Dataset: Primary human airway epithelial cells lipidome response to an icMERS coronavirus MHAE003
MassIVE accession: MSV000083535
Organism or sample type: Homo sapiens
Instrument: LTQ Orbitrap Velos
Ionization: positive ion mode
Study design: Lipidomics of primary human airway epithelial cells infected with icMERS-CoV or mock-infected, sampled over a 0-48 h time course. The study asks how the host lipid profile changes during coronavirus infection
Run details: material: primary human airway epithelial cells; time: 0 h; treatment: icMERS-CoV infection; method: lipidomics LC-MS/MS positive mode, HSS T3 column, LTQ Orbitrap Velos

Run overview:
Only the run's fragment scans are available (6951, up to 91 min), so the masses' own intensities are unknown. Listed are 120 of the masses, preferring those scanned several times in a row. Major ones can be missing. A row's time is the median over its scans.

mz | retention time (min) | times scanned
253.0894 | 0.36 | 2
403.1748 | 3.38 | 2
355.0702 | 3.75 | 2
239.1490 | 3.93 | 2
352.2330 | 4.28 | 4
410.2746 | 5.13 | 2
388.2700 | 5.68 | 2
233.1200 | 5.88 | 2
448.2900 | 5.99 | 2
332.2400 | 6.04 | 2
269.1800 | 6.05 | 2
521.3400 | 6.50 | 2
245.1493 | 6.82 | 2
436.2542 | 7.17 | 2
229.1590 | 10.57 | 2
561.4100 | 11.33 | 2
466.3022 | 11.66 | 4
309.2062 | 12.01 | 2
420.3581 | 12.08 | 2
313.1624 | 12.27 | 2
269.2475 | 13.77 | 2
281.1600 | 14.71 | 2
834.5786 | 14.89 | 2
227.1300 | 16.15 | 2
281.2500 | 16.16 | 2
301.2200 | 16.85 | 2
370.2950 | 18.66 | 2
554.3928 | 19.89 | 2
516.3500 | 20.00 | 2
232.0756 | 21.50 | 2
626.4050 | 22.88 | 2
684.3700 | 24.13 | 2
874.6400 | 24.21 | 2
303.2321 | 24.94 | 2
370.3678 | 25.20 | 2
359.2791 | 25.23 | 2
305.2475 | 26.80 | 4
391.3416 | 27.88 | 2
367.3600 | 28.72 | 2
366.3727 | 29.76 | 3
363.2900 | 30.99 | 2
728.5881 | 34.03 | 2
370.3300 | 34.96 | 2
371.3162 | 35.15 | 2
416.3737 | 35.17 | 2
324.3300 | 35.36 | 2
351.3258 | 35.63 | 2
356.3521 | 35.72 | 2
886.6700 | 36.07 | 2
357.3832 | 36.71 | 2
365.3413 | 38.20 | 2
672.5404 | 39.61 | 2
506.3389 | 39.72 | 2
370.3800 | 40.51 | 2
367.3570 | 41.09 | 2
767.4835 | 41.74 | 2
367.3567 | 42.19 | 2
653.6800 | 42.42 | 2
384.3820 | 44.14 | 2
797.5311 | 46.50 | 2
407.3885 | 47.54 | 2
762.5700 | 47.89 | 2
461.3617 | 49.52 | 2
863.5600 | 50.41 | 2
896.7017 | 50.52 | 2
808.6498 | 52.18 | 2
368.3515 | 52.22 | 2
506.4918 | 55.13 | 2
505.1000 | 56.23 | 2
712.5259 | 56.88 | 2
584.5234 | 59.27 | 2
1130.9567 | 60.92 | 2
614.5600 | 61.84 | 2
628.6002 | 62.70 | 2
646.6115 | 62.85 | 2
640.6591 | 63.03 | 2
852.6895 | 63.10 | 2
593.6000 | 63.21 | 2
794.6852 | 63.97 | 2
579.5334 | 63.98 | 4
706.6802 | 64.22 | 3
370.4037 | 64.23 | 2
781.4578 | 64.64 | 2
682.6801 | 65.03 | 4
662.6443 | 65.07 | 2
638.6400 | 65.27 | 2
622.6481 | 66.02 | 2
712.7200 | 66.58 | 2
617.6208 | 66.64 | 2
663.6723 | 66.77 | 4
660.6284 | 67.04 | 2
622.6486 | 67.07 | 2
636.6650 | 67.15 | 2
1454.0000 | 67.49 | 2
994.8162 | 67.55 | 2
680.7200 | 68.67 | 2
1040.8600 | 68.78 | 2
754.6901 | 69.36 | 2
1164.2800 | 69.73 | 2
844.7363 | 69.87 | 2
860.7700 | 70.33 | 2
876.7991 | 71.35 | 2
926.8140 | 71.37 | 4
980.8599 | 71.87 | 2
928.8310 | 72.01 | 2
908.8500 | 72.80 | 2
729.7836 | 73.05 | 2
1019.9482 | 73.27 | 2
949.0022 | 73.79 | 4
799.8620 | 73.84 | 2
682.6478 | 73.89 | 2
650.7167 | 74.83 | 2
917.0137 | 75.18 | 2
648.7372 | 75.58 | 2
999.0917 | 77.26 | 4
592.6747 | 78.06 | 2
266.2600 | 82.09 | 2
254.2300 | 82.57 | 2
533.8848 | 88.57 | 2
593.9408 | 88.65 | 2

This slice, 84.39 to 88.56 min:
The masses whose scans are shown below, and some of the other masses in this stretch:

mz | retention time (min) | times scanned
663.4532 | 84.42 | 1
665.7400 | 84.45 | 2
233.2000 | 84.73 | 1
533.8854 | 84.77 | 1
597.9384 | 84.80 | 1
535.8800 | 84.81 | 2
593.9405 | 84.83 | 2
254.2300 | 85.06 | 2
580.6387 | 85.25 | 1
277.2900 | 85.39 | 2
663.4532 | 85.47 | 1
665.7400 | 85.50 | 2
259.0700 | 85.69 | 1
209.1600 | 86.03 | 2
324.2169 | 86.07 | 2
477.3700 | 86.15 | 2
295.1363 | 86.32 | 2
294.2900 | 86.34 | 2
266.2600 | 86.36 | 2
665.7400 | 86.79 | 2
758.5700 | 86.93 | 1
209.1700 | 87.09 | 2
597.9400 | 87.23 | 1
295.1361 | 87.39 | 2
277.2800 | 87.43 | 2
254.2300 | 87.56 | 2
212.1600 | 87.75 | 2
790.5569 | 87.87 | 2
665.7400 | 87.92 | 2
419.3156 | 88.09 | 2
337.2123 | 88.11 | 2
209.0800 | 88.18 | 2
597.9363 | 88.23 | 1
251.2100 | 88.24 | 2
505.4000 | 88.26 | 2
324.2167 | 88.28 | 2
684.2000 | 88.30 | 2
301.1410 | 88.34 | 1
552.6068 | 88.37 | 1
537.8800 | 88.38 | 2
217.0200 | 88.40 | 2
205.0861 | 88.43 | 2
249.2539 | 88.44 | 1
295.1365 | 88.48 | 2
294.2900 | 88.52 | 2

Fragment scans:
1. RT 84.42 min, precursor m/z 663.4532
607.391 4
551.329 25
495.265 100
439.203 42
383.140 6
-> Putatively Tris(2,4-di-tert-butylphenyl)phosphate (C42H63O4P, [M+H]+): CC(C)(C)c1ccc(OP(=O)(Oc2ccc(C(C)(C)C)cc2C(C)(C)C)Oc2ccc(C(C)(C)C)cc2C(C)(C)C)c(C(C)(C)C)c1.
Peak formulas, by exact mass: m/z 607.391 C38H56O4P+; m/z 551.329 C34H48O4P+; m/z 495.265 C30H40O4P+; m/z 439.203 C26H32O4P+; m/z 383.140 C22H24O4P+

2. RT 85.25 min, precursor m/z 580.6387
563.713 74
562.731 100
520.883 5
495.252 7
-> Best ion formula, uncertain: C39H82NO+.

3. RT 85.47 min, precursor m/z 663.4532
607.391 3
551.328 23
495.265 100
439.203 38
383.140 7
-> Putatively Tris(2,4-di-tert-butylphenyl)phosphate (C42H63O4P, [M+H]+): CC(C)(C)c1ccc(OP(=O)(Oc2ccc(C(C)(C)C)cc2C(C)(C)C)Oc2ccc(C(C)(C)C)cc2C(C)(C)C)c(C(C)(C)C)c1.
Peak formulas, by exact mass: m/z 607.391 C38H56O4P+; m/z 551.328 C34H48O4P+; m/z 495.265 C30H40O4P+; m/z 439.203 C26H32O4P+; m/z 383.140 C22H24O4P+

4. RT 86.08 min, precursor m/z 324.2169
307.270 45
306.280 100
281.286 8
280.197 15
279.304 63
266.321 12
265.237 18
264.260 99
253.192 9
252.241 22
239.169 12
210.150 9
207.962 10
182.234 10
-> Best ion formula, uncertain: C18H30NO4+. Much of the strong signal is not assigned to this ion.

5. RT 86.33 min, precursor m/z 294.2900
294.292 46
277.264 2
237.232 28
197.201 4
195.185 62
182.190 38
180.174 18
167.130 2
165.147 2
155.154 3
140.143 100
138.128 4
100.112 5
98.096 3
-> Ion C18H36N3+, likely [M+H]+ of C18H35N3; structure open.
Peak formulas, by exact mass: m/z 294.292 precursor; m/z 237.232 C15H29N2+; m/z 197.201 C12H25N2+; m/z 195.185 C12H23N2+; m/z 182.190 C12H24N+; m/z 180.174 C12H22N+; m/z 140.143 C9H18N+; m/z 138.128 C9H16N+; m/z 100.112 C6H14N+

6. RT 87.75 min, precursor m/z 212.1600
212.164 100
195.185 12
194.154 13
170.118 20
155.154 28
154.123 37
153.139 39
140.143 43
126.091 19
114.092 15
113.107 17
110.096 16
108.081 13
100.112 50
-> No formula scored well. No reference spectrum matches.

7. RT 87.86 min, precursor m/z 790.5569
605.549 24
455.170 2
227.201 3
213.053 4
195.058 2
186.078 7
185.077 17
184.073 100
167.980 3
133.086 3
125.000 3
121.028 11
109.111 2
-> Ion C42H81NO10P+, likely [M+H]+ of C42H80NO10P; structure open.
Peak formulas, by exact mass: m/z 605.549 C39H73O4+; m/z 184.073 C5H15NO4P+; m/z 121.028 C7H5O2+

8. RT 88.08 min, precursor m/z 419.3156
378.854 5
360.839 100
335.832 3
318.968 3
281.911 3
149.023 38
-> Ion C26H43O4+, likely [M+H]+ of C26H42O4; structure open. Much of the strong signal is not assigned to this ion.

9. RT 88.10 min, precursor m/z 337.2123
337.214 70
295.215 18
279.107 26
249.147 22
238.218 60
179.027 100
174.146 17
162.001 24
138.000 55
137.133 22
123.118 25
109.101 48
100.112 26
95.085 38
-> By mass alone: 137.133 C10H17+, 123.118 C9H15+, 109.101 C8H13+, 100.112 C6H14N+, 95.085 C7H11+. No formula scored well. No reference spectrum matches.

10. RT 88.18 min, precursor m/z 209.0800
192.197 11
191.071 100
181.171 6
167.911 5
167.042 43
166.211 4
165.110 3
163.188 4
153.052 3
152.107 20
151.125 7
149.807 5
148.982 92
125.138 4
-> Ion C11H13O4+, likely [M+H]+ of C11H12O4; structure open. Much of the strong signal is not assigned to this ion.

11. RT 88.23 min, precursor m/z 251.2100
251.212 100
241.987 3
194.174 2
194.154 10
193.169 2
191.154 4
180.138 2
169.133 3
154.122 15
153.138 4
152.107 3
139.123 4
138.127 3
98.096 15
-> Tentative formulas, best first: C15H27N2O+ 0.83. If right, neutral C15H26N2O, [M+H]+. Under C15H27N2O+: peaks explained: 194.154 C12H20NO+, 193.169 C12H21N2+, 191.154 C12H19N2+, 180.138 C11H18NO+, 169.133 C9H17N2O+, 154.122 C9H16NO+, 153.138 C9H17N2+, 152.107 C9H14NO+, 139.123 C8H15N2+, 138.127 C9H16N+, 98.096 C6H12N+. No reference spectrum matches.

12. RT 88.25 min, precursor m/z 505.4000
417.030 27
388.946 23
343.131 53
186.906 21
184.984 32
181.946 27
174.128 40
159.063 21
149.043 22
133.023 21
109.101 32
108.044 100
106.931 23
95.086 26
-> By mass alone: 174.128 C12H16N+, 109.101 C8H13+, 95.086 C7H11+. No formula scored well. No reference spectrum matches.

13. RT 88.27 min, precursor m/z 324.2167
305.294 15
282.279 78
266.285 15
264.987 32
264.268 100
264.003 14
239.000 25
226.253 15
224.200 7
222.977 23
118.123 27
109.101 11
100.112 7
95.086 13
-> By mass alone: 118.123 C6H16NO+, 109.101 C8H13+, 100.112 C6H14N+, 95.086 C7H11+. No formula scored well. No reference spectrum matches.

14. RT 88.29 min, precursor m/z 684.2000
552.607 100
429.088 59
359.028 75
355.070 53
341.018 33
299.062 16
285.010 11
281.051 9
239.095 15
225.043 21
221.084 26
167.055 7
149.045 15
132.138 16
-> Reads as siloxane background ion.

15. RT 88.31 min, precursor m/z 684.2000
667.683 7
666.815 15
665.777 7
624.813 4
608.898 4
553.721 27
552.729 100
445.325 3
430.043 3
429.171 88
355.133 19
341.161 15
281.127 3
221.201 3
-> Reads as siloxane background ion. A better scan would help confirm this.

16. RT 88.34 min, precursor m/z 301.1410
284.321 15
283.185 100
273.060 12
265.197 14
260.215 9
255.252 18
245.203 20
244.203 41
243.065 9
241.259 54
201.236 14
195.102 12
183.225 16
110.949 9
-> Best ion formula, uncertain: C16H22NaO4+. This ion alone may not settle the call. Much of the strong signal is not assigned to this ion.

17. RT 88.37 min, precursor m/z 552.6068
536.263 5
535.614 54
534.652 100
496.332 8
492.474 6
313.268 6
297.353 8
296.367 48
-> Best ion formula, uncertain: C37H78NO+.

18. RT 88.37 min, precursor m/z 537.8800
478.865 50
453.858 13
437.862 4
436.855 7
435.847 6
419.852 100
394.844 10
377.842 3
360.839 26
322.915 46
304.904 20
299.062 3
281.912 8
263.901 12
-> Reads as inorganic or metal-containing ion.

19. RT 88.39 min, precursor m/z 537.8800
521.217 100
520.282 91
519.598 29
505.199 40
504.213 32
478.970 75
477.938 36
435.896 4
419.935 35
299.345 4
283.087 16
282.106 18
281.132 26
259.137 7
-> Reads as inorganic or metal-containing ion. A better scan would help confirm this.

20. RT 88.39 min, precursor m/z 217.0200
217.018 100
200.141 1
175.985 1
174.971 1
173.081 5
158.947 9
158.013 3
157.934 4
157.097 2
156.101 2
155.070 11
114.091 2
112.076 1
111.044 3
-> No formula scored well. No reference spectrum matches.

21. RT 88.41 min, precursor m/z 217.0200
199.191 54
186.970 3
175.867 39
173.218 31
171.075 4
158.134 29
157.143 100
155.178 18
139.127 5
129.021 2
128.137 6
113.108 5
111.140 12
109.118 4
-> No formula scored well. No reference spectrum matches.

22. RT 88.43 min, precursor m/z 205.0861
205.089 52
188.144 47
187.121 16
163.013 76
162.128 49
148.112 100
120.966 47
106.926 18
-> Best ion formula, uncertain: C12H13O3+. A better scan would help confirm this.

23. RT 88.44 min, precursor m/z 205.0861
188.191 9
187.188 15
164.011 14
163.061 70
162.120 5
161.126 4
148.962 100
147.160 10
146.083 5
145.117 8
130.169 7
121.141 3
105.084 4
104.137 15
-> Best ion formula, uncertain: C12H13O3+. A better scan would help confirm this. Much of the strong signal is not assigned to this ion.

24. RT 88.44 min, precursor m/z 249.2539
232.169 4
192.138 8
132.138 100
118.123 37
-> By mass alone: 132.138 C7H18NO+, 118.123 C6H16NO+. No formula scored well. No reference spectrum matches.

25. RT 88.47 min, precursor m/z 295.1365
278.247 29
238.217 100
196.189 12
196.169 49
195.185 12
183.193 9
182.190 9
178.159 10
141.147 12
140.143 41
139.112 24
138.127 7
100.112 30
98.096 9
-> By mass alone: 100.112 C6H14N+, 98.096 C6H12N+. No formula scored well. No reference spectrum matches.

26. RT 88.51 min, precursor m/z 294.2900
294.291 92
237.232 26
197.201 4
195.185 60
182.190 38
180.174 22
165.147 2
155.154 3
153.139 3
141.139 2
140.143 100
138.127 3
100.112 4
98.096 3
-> Ion C18H36N3+, likely [M+H]+ of C18H35N3; structure open.
Peak formulas, by exact mass: m/z 294.291 precursor; m/z 237.232 C15H29N2+; m/z 197.201 C12H25N2+; m/z 195.185 C12H23N2+; m/z 182.190 C12H24N+; m/z 180.174 C12H22N+; m/z 140.143 C9H18N+

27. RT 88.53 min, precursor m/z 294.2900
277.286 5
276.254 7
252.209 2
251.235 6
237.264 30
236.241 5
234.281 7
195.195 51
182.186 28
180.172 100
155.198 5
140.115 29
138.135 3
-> Composition C18H36N3+; not identified further. A better scan would help confirm this. Much of the strong signal is not assigned to this ion.

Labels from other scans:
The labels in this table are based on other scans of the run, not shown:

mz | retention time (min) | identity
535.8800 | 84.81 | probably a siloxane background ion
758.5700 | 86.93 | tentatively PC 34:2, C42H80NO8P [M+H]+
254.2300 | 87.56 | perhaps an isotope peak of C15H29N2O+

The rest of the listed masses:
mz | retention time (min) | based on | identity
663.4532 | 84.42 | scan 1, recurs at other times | putatively Tris(2,4-di-tert-butylphenyl)phosphate, C42H63O4P [M+H]+, usually a lab contaminant (perhaps background, or a peak's tail)
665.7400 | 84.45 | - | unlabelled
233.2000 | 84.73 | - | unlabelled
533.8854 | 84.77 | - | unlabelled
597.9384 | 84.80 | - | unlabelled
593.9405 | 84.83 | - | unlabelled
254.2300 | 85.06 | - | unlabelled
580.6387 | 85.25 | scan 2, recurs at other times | tentatively C39H82NO+ (perhaps background, or a peak's tail)
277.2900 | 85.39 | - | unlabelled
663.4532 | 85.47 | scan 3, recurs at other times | putatively Tris(2,4-di-tert-butylphenyl)phosphate, C42H63O4P [M+H]+, usually a lab contaminant (perhaps background, or a peak's tail)
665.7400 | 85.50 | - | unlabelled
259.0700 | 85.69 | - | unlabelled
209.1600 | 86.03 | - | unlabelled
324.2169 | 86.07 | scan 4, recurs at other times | tentatively C18H30NO4+ (the spectrum may be mixed) (perhaps background, or a peak's tail)
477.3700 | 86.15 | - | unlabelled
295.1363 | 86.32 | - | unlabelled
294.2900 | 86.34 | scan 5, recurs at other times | probably C18H35N3 [M+H]+ (perhaps background, or a peak's tail)
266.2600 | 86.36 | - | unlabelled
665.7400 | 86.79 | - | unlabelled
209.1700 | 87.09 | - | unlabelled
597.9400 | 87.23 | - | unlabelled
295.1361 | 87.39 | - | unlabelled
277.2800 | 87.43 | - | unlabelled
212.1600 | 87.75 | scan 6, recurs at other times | unlabelled (perhaps background, or a peak's tail)
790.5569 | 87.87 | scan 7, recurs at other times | probably C42H80NO10P [M+H]+ (perhaps background, or a peak's tail)
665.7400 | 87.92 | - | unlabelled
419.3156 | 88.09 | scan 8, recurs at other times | probably C26H42O4 [M+H]+ (the spectrum may be mixed) (perhaps background, or a peak's tail)
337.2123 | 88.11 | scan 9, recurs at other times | unlabelled (perhaps background, or a peak's tail)
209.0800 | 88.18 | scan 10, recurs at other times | probably C11H12O4 [M+H]+ (the spectrum may be mixed) (perhaps background, or a peak's tail)
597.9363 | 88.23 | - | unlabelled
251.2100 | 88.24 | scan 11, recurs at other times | unlabelled (perhaps background, or a peak's tail)
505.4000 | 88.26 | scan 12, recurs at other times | unlabelled (perhaps background, or a peak's tail)
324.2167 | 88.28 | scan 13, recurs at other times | unlabelled (perhaps background, or a peak's tail)
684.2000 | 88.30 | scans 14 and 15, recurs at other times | probably a siloxane background ion (perhaps background, or a peak's tail)
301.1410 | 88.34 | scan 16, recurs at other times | tentatively C16H22NaO4+ (the spectrum may be mixed) (perhaps background, or a peak's tail)
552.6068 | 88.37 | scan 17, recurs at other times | tentatively C37H78NO+ (perhaps background, or a peak's tail)
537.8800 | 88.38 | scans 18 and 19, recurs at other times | probably an inorganic or metal-containing ion (perhaps background, or a peak's tail)
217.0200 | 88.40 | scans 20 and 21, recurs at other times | unlabelled (perhaps background, or a peak's tail)
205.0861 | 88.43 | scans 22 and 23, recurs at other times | tentatively C12H13O3+ (perhaps background, or a peak's tail)
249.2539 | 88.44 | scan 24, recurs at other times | unlabelled (perhaps background, or a peak's tail)
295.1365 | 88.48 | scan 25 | unlabelled
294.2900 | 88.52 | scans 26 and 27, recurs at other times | probably C18H35N3 [M+H]+ (perhaps background, or a peak's tail)